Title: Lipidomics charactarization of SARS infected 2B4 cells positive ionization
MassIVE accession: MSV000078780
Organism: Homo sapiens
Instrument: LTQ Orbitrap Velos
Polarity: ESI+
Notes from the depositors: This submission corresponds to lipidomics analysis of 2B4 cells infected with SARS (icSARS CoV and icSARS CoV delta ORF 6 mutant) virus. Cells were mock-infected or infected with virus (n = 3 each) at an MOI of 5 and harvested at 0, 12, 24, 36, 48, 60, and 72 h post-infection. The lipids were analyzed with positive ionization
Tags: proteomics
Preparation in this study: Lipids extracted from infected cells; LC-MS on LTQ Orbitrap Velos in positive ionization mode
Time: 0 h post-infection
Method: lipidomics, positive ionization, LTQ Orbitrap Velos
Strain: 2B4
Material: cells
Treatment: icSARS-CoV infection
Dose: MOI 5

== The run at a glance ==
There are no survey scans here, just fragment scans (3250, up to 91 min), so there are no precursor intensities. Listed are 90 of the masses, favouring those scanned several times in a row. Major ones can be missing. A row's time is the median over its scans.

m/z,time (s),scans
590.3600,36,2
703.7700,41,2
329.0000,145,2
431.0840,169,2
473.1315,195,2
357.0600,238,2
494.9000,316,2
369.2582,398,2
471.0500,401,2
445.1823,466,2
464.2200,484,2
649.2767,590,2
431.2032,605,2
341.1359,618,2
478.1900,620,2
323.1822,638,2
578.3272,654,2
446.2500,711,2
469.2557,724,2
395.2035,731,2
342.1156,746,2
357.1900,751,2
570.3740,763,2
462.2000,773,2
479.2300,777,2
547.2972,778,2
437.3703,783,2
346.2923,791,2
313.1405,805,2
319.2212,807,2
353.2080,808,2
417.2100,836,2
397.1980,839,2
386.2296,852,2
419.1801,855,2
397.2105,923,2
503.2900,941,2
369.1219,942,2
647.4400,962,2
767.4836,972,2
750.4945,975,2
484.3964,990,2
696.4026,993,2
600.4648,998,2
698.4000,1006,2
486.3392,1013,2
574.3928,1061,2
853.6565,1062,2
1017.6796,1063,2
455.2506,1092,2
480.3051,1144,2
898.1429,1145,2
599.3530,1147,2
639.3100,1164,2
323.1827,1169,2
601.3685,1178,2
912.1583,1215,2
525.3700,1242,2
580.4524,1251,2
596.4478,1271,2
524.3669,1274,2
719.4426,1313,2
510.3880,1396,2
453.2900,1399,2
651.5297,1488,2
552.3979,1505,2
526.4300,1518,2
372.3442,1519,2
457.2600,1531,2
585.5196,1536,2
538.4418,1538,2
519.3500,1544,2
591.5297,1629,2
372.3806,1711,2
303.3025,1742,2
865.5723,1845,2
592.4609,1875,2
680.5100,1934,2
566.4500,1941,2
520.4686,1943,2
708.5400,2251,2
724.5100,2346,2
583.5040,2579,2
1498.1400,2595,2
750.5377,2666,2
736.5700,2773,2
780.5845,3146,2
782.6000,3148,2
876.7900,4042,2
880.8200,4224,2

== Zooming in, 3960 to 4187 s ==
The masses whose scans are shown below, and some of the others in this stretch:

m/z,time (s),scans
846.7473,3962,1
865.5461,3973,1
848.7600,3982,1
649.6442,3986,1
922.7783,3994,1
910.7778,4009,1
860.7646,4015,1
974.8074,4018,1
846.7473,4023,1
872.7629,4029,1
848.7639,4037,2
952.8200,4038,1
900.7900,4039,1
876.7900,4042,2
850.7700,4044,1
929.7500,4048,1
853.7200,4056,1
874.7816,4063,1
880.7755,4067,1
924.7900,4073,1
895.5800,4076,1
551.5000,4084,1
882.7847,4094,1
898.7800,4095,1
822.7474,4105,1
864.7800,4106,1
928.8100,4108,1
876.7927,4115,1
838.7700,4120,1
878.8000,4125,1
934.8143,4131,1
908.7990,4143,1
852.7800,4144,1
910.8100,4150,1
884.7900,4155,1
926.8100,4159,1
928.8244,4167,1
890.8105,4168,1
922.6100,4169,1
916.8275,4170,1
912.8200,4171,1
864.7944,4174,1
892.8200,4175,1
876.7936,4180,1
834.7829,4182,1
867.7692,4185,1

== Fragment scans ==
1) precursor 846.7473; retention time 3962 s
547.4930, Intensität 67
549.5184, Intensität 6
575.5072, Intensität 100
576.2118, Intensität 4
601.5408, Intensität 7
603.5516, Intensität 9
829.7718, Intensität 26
The ion is C53H100NO6+. Likely class: Glycerolipids. A better scan would help confirm this.
Assigned peaks:
- 547.4930 C35H65NO3+•
- 549.5184 C36H69O3+
- 603.5516 C36H75O6+

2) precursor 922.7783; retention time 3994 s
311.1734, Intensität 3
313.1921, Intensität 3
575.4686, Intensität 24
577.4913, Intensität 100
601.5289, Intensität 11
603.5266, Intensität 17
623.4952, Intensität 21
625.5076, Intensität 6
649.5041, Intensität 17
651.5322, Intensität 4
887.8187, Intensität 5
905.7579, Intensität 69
The ion is C59H104NO6+. Likely class: Glycerolipids.
Assigned peaks:
- 575.4686 C39H61NO2+•
- 577.4913 C40H65O2+
- 601.5289 C43H69O+
- 649.5041 C42H67NO4+•
- 651.5322 C43H71O4+
- 905.7579 C59H101O6+ loss of NH3

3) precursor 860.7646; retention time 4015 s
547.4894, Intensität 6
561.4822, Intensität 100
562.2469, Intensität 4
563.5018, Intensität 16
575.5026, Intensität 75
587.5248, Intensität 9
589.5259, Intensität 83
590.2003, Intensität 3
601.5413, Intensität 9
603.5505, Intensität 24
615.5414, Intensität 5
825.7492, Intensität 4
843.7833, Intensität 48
The ion is C54H102NO6+. Likely class: Glycerolipids.
Assigned peaks:
- 547.4894 C32H67O6+
- 561.4822 C36H65O4+
- 563.5018 C36H67O4+
- 575.5026 C37H67O4+
- 603.5505 C36H75O6+

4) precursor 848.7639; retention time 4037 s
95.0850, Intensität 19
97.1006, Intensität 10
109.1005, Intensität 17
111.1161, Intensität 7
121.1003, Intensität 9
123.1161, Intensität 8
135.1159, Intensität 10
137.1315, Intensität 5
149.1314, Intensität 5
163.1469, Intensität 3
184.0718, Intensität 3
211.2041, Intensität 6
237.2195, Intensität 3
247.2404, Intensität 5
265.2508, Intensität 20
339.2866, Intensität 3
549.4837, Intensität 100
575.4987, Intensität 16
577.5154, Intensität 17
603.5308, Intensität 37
Lipid: TG 50:2 (C53H98O6, [M+NH4]+).
Assigned peaks:
- 95.0850 C7H11+
- 97.1006 C7H13+
- 109.1005 C8H13+
- 111.1161 C8H15+
- 121.1003 C9H13+
- 123.1161 C9H15+
- 135.1159 C10H15+
- 137.1315 C10H17+
- 149.1314 C11H17+
- 211.2041 C14H27O+
- 247.2404 C18H31+
- 265.2508 C18H33O+
- 549.4837 C35H65O4+
- 575.4987 C37H67O4+
- 577.5154 C37H69O4+
- 603.5308 C39H71O4+

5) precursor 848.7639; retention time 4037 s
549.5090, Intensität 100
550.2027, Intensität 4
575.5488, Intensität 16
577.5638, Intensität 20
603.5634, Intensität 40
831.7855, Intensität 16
The ion is C53H102NO6+. Likely class: Glycerolipids. A better scan would help confirm this.

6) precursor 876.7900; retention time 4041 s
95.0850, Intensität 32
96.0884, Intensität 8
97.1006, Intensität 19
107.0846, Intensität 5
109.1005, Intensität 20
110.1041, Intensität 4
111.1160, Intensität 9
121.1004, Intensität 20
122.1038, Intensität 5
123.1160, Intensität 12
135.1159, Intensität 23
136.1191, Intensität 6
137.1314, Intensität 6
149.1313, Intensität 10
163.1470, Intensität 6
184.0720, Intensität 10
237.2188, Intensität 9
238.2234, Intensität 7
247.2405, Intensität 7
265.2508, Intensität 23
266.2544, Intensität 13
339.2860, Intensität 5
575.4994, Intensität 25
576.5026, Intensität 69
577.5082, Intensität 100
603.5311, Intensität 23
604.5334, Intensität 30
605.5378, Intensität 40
The ion is C55H106NO6+. A better scan would help confirm this.

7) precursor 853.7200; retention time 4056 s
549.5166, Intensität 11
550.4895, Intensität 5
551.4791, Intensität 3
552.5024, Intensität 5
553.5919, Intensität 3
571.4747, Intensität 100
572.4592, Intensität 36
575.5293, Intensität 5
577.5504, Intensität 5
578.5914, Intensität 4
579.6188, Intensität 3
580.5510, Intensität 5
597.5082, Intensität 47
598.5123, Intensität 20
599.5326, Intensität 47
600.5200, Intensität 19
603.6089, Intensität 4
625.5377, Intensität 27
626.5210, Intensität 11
Ion formula probably C55H97O6+.

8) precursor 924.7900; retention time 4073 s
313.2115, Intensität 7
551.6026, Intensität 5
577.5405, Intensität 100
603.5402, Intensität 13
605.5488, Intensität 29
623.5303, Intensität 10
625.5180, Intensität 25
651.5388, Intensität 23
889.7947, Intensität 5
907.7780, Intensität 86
The ion is C59H106NO6+. Likely class: Glycerolipids.
Assigned peaks:
- 625.5180 C41H69O4+
- 651.5388 C39H73NO6+•

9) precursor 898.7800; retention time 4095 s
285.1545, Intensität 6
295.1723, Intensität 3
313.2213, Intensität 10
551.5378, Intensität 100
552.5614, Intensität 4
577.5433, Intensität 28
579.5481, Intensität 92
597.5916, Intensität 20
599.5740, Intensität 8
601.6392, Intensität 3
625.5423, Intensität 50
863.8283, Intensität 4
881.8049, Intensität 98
The ion is C57H104NO6+. Likely class: Glycerolipids.
Assigned peaks:
- 551.5378 C36H71O3+
- 579.5481 C41H71O+
- 597.5916 C42H77O+
- 599.5740 C41H75O2+
- 625.5423 C41H71NO3+•

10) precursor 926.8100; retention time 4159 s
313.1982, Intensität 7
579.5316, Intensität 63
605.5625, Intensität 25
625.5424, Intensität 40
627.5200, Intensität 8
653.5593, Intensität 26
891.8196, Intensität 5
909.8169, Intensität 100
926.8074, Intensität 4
Ion formula probably C59H108NO6+.

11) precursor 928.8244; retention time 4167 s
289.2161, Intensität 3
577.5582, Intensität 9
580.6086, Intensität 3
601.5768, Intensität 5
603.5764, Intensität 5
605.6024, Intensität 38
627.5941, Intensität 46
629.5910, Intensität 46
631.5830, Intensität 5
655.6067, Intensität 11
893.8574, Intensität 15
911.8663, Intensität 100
Ion formula probably C59H110NO6+.

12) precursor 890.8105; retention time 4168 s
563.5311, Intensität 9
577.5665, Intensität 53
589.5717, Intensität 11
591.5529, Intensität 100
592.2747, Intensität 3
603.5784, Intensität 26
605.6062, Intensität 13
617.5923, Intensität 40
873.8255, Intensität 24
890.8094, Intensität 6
The ion is C56H108NO6+. A better scan would help confirm this.

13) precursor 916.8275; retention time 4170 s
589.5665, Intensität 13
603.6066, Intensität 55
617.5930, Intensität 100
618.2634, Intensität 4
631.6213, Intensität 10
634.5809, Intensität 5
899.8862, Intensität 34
Ion formula probably C58H110NO6+.

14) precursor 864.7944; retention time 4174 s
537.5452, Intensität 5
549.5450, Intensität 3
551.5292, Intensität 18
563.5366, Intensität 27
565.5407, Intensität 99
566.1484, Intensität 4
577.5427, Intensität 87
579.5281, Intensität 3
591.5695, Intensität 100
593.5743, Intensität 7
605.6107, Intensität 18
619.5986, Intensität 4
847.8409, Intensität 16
Ion formula probably C54H106NO6+.
Assigned peaks:
- 563.5366 C37H71O3+
- 591.5695 C39H75O3+
- 619.5986 C41H79O3+

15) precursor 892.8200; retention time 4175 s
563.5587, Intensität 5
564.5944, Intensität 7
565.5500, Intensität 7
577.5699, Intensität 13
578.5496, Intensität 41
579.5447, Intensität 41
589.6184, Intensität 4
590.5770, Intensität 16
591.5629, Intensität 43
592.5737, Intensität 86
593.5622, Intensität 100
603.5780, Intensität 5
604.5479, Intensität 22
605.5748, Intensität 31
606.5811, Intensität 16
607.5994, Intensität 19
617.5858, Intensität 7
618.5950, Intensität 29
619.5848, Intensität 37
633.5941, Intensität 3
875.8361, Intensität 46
Ion formula probably C56H108NO6+. The selected precursor is its M+2 isotope peak.

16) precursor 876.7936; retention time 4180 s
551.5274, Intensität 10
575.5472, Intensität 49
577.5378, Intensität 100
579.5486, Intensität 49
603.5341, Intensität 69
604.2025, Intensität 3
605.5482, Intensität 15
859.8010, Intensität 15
The ion is C55H106NO6+. Likely class: Glycerolipids. A better scan would help confirm this.
Assigned peaks:
- 603.5341 C39H71O4+
- 605.5482 C39H73O4+

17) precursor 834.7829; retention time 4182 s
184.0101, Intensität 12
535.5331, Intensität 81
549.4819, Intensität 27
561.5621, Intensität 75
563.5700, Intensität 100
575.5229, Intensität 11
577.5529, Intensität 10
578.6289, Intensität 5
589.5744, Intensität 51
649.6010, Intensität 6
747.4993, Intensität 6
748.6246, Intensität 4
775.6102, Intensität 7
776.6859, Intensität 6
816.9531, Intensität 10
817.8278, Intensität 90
Ion formula probably C53H104NO5+. A better scan would help confirm this.

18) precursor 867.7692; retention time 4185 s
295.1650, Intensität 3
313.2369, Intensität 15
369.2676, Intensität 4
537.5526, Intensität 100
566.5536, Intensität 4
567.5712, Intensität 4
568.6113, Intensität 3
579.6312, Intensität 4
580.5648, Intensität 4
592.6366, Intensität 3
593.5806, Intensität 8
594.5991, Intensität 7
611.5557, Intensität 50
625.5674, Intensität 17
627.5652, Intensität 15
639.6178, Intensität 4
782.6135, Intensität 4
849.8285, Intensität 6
Ion formula probably C57H103O5+. A better scan would help confirm this. Much of the strong signal is not assigned to this ion.

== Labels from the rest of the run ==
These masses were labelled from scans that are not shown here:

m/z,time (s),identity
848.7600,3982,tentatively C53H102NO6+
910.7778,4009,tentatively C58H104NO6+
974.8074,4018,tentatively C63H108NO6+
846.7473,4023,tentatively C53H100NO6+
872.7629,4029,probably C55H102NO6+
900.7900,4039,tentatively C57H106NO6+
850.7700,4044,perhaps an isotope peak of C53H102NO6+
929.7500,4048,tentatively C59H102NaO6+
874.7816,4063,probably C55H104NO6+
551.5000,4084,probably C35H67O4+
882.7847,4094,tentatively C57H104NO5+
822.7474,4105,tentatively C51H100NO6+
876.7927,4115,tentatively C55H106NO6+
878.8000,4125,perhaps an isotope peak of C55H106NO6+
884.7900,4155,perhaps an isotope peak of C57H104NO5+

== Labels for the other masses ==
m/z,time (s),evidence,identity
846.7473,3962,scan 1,probably C53H100NO6+
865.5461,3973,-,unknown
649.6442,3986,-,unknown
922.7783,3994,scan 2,C59H104NO6+
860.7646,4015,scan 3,C54H102NO6+
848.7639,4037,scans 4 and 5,"TG 50:2, C53H98O6 [M+NH4]+"
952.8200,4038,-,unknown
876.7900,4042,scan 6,probably C55H106NO6+
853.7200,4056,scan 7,tentatively C55H97O6+
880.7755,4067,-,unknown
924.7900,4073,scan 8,C59H106NO6+
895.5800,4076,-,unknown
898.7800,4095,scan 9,C57H104NO6+
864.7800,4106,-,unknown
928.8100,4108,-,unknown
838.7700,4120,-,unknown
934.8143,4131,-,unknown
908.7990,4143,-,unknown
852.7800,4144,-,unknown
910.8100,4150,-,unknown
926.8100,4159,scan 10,tentatively C59H108NO6+
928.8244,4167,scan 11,tentatively C59H110NO6+
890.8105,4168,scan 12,probably C56H108NO6+
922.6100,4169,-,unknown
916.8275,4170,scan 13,tentatively C58H110NO6+
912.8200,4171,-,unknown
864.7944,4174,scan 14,tentatively C54H106NO6+
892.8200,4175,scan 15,perhaps an isotope peak of C56H108NO6+
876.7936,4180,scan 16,probably C55H106NO6+
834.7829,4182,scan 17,tentatively C53H104NO5+
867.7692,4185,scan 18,tentatively C57H103O5+ (the spectrum may be mixed)